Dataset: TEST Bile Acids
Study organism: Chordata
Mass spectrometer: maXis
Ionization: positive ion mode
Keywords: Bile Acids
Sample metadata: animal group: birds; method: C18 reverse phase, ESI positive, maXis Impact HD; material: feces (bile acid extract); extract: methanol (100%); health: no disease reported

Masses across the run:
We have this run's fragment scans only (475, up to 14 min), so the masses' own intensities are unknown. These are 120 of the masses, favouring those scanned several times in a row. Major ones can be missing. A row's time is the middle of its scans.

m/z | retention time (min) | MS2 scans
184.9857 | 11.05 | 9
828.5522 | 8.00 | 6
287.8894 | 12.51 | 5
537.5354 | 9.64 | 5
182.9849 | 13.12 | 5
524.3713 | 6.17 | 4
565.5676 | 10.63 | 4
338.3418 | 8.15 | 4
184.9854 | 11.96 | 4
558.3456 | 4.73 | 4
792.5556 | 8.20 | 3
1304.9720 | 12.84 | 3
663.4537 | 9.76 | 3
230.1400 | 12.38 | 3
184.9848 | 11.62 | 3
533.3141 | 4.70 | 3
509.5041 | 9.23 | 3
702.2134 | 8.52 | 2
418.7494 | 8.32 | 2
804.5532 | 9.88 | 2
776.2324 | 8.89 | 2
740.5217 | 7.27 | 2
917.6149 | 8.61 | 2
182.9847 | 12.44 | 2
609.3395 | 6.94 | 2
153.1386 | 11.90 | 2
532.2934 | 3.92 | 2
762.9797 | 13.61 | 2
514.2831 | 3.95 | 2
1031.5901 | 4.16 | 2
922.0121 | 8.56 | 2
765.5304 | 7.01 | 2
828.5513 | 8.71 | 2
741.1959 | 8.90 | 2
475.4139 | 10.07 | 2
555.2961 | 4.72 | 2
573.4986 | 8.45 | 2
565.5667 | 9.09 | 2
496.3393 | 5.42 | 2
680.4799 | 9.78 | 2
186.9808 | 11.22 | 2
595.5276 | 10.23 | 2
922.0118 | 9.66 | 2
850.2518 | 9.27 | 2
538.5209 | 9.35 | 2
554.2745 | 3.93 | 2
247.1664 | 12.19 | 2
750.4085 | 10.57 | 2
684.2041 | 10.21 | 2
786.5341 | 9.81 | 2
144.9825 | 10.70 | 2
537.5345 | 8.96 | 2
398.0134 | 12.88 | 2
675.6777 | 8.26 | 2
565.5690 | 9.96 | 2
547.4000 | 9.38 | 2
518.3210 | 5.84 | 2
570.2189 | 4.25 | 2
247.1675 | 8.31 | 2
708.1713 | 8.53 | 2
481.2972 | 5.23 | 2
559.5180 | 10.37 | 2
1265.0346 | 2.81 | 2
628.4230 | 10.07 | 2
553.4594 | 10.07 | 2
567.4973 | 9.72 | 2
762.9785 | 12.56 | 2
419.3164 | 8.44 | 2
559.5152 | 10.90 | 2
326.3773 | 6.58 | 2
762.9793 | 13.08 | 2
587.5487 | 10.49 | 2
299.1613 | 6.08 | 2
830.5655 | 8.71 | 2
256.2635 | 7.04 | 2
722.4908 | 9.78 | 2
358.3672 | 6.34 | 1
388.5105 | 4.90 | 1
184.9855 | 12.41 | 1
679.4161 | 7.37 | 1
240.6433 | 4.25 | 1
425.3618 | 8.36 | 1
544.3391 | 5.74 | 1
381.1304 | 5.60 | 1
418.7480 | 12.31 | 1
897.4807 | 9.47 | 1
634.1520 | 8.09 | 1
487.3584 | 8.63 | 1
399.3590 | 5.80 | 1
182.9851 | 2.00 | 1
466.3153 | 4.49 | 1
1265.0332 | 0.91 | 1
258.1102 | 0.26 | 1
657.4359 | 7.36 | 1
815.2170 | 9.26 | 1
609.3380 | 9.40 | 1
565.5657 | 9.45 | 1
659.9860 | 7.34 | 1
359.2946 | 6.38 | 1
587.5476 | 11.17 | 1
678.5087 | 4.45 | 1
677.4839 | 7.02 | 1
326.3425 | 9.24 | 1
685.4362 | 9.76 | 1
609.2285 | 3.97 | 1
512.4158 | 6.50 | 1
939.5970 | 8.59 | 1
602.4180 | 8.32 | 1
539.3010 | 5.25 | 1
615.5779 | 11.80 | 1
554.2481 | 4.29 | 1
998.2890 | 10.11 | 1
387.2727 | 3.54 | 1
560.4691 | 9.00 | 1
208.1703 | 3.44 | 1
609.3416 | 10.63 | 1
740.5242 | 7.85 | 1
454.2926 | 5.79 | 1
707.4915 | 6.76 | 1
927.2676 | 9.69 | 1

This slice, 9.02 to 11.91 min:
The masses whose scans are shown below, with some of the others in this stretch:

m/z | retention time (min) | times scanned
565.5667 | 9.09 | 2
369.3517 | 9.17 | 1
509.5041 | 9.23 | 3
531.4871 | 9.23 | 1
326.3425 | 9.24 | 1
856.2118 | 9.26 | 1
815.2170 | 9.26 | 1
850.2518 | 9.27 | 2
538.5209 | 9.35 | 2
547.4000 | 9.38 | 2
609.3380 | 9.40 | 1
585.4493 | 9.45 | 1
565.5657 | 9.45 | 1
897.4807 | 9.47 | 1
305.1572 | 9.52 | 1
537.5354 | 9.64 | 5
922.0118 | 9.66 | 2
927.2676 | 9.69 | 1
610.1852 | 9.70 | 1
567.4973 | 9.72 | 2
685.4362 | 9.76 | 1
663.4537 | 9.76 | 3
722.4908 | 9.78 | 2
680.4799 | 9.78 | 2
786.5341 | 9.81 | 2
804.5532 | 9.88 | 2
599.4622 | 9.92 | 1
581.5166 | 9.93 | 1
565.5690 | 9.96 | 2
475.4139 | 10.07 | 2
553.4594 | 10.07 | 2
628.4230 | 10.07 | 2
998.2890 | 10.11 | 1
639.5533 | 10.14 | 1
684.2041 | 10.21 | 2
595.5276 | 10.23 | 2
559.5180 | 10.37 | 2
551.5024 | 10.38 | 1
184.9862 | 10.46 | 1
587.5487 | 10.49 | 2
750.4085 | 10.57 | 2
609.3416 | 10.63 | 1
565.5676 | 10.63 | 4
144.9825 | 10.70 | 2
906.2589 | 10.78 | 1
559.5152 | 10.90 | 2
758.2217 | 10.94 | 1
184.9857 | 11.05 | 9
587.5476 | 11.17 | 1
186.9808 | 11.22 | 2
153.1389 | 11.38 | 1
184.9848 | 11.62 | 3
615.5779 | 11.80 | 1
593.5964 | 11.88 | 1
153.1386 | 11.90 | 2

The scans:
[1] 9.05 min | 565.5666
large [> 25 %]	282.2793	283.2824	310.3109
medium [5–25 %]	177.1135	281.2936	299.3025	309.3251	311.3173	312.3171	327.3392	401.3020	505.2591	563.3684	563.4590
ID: Best ion formula, uncertain: C36H73N2O2+. This spectrum alone may not be enough to confirm it. Estimated probability 0.83.
Peak formulas, by exact mass:
- m/z 310.3109 C20H40NO+
- m/z 282.2793 C18H36NO+
Candidates for C36H72N2O2 [M+H]+, with the chance of each:
- N-[2-(hexadecanoylamino)ethyl]octadecanamide, CCCCCCCCCCCCCCCCCC(=O)NCCNC(=O)CCCCCCCCCCCCCCC: 0.11
- CCCCCCCCCCCCCCCC(=O)NCCN(CC)C(=O)CCCCCCCCCCCCCCC (in silico): 0.05
- none of these: 0.84

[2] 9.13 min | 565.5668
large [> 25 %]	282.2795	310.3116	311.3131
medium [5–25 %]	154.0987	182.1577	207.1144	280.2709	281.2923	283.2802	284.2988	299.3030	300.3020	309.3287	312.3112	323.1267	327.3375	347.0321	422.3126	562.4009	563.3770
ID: Best ion formula, uncertain: C36H73N2O2+. This spectrum alone may not be enough to confirm it.

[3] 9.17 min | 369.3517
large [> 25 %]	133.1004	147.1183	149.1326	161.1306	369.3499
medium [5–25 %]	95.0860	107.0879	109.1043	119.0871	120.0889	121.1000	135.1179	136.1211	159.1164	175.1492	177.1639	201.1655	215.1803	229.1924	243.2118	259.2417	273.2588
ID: Composition C27H45+; not identified further. This scan alone may not settle the call.

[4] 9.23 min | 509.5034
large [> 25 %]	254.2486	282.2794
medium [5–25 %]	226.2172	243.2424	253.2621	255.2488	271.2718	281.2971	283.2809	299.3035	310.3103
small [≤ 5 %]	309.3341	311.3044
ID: [M+H]+ of C32H64N2O2; a weak lead is N-[2-(tetradecanoylamino)ethyl]hexadecanamide, CCCCCCCCCCCCCCCC(=O)NCCNC(=O)CCCCCCCCCCCCC or something close to it. Estimated probability 0.50.
Peak formulas, by exact mass:
- m/z 310.3103 C20H40NO+ (loss of C12H25NO)
- m/z 282.2794 C18H36NO+
- m/z 254.2486 C16H32NO+
- m/z 243.2424 C14H31N2O+
- m/z 226.2172 C14H28NO+

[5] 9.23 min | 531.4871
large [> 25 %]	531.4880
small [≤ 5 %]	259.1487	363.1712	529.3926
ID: Appears at about the same time as scan 4, and the two masses fit one molecule, C32H64N2O2, as [M+H]+ there and [M+Na]+ here. So this ion is probably C32H64N2NaO2+.

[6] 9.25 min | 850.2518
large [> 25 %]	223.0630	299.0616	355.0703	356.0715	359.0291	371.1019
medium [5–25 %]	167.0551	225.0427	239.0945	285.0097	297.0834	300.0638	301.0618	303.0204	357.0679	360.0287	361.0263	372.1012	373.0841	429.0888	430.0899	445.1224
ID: Likely siloxane background ion. Estimated probability 0.95.

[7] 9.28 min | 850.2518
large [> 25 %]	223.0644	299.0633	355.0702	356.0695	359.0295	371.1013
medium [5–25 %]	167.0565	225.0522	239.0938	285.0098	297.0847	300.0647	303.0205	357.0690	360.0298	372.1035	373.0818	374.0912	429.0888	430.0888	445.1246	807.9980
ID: Likely siloxane background ion. Estimated probability 0.95.

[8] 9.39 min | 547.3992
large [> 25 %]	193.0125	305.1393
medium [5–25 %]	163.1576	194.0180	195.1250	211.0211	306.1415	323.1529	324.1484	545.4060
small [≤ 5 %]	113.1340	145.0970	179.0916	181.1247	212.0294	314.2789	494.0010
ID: Ion C33H55O6+, likely [M+H]+ of C33H54O6; structure open. This scan alone may not settle the call. Estimated probability 0.91.
Peak formulas, by exact mass:
- m/z 305.1393 C17H21O5+
- m/z 193.0125 C9H5O5+
Candidates for C33H54O6 [M+H]+, with the chance of each:
- Tris(2-ethylhexyl)trimellitate, CCCCC(CC)COC(=O)c1ccc(C(=O)OCC(CC)CCCC)c(C(=O)OCC(CC)CCCC)c1: 0.27
- trioctyl benzene-1,2,4-tricarboxylate, CCCCCCCCOC(=O)c1ccc(C(=O)OCCCCCCCC)c(C(=O)OCCCCCCCC)c1: 0.22
- none of these: 0.51

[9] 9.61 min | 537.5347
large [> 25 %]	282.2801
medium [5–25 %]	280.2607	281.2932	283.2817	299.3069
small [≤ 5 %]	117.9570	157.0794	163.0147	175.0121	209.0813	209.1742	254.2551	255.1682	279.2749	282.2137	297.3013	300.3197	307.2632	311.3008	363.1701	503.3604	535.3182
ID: Ion C34H69N2O2+, likely [M+H]+ of C34H68N2O2; structure open. This scan alone may not settle the call. Estimated probability 0.75.
Peak formulas, by exact mass:
- m/z 282.2801 C18H36NO+
Candidates for C34H68N2O2 [M+H]+, with the chance of each:
- N-[2-(hexadecanoylamino)ethyl]hexadecanamide, CCCCCCCCCCCCCCCC(=O)NCCNC(=O)CCCCCCCCCCCCCCC: 0.36
- none of these: 0.64

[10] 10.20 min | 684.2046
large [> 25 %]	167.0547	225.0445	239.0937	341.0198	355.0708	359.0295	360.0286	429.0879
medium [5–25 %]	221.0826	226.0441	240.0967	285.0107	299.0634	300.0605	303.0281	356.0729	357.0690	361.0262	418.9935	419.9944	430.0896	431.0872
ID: Likely siloxane background ion. Estimated probability 0.95.

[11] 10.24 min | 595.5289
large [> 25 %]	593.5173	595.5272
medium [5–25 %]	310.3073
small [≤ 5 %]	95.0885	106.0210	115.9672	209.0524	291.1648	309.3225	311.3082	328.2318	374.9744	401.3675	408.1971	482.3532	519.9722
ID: Best ion formula, uncertain: C37H71O5+. This spectrum alone may not be enough to confirm it.

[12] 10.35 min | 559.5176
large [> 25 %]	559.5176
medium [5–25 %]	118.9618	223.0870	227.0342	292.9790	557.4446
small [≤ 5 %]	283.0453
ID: Best ion formula, uncertain: C34H68N2NaO2+. This ion alone may not settle the call.

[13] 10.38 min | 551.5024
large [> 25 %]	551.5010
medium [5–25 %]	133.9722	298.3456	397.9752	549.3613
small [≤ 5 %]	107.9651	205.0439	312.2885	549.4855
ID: Best ion formula, uncertain: C35H67O4+.

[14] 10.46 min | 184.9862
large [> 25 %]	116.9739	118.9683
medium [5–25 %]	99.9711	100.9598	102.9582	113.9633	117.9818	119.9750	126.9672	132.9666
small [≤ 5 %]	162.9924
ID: Likely inorganic or metal-containing ion. Estimated probability 0.80.

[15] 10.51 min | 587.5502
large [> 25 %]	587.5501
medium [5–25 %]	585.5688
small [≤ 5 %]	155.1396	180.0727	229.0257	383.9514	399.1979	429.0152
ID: Best ion formula, uncertain: C36H72N2NaO2+. This ion alone may not settle the call.

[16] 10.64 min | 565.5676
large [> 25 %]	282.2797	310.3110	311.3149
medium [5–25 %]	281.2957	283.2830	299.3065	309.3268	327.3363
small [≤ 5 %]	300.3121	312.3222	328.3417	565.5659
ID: [M+H]+ of C36H72N2O2; probably N-[2-(hexadecanoylamino)ethyl]octadecanamide, CCCCCCCCCCCCCCCCCC(=O)NCCNC(=O)CCCCCCCCCCCCCCC or a near isomer. Estimated probability 0.73. Class: Fatty Acyls.
Peak formulas, by exact mass:
- m/z 565.5659 C36H73N2O2+ precursor
- m/z 327.3363 C20H43N2O+
- m/z 310.3110 C20H40NO+
- m/z 309.3268 C20H41N2+
- m/z 299.3065 C18H39N2O+
- m/z 282.2797 C18H36NO+
- m/z 281.2957 C18H37N2+

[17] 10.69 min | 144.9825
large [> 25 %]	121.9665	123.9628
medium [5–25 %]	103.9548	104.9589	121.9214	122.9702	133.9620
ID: Likely inorganic or metal-containing ion. Estimated probability 0.80.

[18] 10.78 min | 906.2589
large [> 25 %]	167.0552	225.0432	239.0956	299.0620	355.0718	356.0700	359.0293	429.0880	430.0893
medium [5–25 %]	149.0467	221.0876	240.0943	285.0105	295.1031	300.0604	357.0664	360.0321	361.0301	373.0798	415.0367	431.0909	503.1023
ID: Likely siloxane background ion. Estimated probability 0.95.

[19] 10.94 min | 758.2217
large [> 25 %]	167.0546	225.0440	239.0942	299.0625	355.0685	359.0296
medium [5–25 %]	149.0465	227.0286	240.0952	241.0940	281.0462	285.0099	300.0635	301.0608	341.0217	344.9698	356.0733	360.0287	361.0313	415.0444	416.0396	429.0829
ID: Likely siloxane background ion. Estimated probability 0.95.

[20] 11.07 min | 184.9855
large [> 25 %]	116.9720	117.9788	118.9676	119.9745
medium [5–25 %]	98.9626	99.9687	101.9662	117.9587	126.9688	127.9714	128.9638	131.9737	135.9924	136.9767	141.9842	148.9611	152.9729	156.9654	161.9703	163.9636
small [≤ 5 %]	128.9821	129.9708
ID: Likely inorganic or metal-containing ion. Estimated probability 0.80.

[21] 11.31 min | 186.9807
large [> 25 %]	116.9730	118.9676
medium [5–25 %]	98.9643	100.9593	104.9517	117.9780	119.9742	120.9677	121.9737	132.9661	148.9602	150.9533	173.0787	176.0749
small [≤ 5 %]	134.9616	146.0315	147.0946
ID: Likely inorganic or metal-containing ion. Estimated probability 0.80.

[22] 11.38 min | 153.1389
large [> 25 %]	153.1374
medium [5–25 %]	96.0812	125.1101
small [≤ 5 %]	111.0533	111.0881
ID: Best ion formula, uncertain: C9H17N2+. This scan alone may not settle the call.

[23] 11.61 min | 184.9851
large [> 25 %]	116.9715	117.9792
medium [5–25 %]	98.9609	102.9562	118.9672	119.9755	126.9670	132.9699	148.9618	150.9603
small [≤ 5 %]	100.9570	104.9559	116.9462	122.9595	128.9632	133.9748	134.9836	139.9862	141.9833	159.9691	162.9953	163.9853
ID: Likely inorganic or metal-containing ion. Estimated probability 0.80.

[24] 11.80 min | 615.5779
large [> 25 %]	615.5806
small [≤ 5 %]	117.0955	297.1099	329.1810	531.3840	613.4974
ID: Composition C38H76N2NaO2+; not identified further. This ion alone may not settle the call.

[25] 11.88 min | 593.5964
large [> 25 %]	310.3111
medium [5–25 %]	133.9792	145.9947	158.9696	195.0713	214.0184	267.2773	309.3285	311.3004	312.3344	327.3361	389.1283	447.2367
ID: [M+H]+ of C38H76N2O2; a weak lead is CCCCCCCCCCCCCCCCCC(=O)NCCNC(=O)CCCCCCCCCCCCCCCCC or something close to it. This scan alone may not settle the call. Estimated probability 0.59.
Peak formulas, by exact mass:
- m/z 327.3361 C20H43N2O+
- m/z 310.3111 C20H40NO+

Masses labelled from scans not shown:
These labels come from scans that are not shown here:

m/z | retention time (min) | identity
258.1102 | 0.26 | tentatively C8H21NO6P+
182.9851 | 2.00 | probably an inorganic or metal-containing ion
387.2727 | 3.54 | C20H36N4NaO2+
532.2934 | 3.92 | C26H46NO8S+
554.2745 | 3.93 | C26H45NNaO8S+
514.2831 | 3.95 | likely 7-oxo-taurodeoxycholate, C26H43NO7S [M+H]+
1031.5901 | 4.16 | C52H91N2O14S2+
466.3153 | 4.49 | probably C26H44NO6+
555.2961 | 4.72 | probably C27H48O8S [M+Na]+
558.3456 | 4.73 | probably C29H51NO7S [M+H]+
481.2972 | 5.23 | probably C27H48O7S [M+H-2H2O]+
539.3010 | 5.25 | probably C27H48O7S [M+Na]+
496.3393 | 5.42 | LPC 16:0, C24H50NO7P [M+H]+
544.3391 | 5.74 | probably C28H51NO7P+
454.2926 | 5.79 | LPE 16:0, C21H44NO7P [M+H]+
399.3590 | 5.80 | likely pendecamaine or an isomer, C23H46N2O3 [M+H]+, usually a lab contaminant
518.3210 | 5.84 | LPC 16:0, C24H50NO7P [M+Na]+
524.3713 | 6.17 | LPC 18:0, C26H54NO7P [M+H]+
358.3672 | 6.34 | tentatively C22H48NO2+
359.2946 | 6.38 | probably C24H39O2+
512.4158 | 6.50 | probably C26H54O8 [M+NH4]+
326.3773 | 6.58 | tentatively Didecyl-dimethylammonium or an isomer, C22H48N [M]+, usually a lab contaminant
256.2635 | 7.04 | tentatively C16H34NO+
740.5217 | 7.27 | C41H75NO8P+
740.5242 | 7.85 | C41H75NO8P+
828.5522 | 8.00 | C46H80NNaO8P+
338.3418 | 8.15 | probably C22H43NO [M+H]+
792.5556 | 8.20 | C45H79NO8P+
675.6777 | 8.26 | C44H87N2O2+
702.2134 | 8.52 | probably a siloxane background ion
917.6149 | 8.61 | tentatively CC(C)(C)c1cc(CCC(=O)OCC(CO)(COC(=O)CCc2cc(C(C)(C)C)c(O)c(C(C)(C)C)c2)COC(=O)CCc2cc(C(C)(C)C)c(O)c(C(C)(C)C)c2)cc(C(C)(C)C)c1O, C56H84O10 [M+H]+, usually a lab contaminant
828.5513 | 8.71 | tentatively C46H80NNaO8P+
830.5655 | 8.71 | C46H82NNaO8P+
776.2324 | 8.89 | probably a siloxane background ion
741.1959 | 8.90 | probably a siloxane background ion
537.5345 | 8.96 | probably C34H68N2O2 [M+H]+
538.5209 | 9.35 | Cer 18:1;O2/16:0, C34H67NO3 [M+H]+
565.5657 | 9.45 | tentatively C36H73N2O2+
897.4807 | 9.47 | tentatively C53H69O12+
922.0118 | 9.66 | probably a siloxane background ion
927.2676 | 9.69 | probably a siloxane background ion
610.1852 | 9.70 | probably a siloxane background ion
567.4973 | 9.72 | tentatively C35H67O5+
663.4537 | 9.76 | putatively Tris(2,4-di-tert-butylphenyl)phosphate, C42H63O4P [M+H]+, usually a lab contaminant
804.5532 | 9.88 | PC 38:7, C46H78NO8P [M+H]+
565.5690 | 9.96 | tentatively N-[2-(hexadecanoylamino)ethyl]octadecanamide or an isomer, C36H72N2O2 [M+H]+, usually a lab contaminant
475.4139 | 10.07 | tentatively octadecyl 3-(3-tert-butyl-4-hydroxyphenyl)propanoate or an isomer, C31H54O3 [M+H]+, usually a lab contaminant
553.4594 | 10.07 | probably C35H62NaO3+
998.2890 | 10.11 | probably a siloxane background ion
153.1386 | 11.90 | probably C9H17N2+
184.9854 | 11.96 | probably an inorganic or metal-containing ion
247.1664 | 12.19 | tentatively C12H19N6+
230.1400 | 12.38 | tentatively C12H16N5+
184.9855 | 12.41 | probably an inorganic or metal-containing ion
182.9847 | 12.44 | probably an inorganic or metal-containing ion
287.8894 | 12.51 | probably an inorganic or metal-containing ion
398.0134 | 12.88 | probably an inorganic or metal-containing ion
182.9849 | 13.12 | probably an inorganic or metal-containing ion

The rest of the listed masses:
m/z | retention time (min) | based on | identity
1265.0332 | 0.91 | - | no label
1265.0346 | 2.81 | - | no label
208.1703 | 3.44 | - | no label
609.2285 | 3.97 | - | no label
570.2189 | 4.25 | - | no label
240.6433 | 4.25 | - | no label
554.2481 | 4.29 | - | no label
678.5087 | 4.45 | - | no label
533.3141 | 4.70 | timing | probably [M+H]+ of the molecule that gives 555.2961 (C27H48O8S)
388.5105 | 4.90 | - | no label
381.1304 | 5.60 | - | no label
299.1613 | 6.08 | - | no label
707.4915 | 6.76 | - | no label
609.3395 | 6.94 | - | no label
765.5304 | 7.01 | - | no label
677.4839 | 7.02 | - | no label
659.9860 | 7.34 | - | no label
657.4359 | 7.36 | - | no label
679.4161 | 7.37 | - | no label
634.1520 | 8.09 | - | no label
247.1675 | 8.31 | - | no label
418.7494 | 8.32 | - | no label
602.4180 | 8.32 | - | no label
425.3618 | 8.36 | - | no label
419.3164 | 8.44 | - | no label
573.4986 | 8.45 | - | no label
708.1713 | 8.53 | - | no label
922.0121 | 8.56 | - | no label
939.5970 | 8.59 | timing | probably [M+Na]+ of the molecule that gives 917.6149 (C56H84O10), usually a lab contaminant
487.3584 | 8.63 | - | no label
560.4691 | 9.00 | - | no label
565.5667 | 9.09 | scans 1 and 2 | tentatively C36H73N2O2+
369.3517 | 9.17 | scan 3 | probably C27H45+
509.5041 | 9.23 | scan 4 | tentatively N-[2-(tetradecanoylamino)ethyl]hexadecanamide or an isomer, C32H64N2O2 [M+H]+, usually a lab contaminant
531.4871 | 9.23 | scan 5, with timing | probably [M+Na]+ of the molecule that gives 509.5041 (C32H64N2O2), usually a lab contaminant
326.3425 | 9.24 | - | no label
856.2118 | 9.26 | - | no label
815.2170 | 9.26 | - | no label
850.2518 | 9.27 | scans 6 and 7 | probably a siloxane background ion
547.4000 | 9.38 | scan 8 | probably C33H54O6 [M+H]+
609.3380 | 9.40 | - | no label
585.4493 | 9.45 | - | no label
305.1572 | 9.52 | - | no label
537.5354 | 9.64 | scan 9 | probably C34H68N2O2 [M+H]+
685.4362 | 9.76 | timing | probably [M+Na]+ of the molecule that gives 663.4537 (putatively Tris(2,4-di-tert-butylphenyl)phosphate), usually a lab contaminant
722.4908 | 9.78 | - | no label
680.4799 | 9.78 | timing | probably [M+NH4]+ of the molecule that gives 663.4537 (putatively Tris(2,4-di-tert-butylphenyl)phosphate), usually a lab contaminant
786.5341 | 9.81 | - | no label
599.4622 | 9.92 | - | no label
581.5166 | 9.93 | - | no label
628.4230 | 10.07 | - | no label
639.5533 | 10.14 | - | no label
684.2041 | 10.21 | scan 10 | probably a siloxane background ion
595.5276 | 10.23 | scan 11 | tentatively C37H71O5+
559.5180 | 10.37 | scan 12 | tentatively C34H68N2NaO2+
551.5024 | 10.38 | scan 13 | tentatively C35H67O4+
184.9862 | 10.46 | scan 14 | probably an inorganic or metal-containing ion
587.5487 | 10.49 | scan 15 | tentatively C36H72N2NaO2+
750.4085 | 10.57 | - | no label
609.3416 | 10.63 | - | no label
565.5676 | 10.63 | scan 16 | likely N-[2-(hexadecanoylamino)ethyl]octadecanamide or an isomer, C36H72N2O2 [M+H]+, usually a lab contaminant
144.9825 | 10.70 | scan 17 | probably an inorganic or metal-containing ion
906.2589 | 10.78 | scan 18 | probably a siloxane background ion
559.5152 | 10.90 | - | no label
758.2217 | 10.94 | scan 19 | probably a siloxane background ion
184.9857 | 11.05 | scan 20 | probably an inorganic or metal-containing ion
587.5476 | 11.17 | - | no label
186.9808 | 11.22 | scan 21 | probably an inorganic or metal-containing ion
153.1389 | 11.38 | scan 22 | tentatively C9H17N2+
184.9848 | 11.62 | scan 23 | probably an inorganic or metal-containing ion
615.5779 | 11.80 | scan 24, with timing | probably [M+Na]+ of the molecule that gives 593.5964 (C38H76N2O2), usually a lab contaminant
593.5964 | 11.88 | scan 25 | tentatively CCCCCCCCCCCCCCCCCC(=O)NCCNC(=O)CCCCCCCCCCCCCCCCC or an isomer, C38H76N2O2 [M+H]+, usually a lab contaminant
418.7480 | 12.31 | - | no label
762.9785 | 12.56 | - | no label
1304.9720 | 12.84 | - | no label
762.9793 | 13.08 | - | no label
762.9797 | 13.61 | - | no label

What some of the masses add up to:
- At 4.72 min, 2 masses probably come from one molecule, C27H48O8S: 555.2961 [M+Na]+ and 533.3141 [M+H]+.
- At 8.61 min, 2 masses probably come from one molecule, tentatively CC(C)(C)c1cc(CCC(=O)OCC(CO)(COC(=O)CCc2cc(C(C)(C)C)c(O)c(C(C)(C)C)c2)COC(=O)CCc2cc(C(C)(C)C)c(O)c(C(C)(C)C)c2)cc(C(C)(C)C)c1O (C56H84O10), usually a lab contaminant: 917.6149 [M+H]+ and 939.5970 [M+Na]+.
- At 9.23 min, 2 masses probably come from one molecule, tentatively N-[2-(tetradecanoylamino)ethyl]hexadecanamide or an isomer (C32H64N2O2), usually a lab contaminant: 509.5041 [M+H]+ and 531.4871 [M+Na]+.
- At 9.76 min, 3 masses probably come from one molecule, putatively Tris(2,4-di-tert-butylphenyl)phosphate (C42H63O4P), usually a lab contaminant: 663.4537 [M+H]+, 685.4362 [M+Na]+ and 680.4799 [M+NH4]+.
- At 11.88 min, 2 masses probably come from one molecule, tentatively CCCCCCCCCCCCCCCCCC(=O)NCCNC(=O)CCCCCCCCCCCCCCCCC or an isomer (C38H76N2O2), usually a lab contaminant: 593.5964 [M+H]+ and 615.5779 [M+Na]+.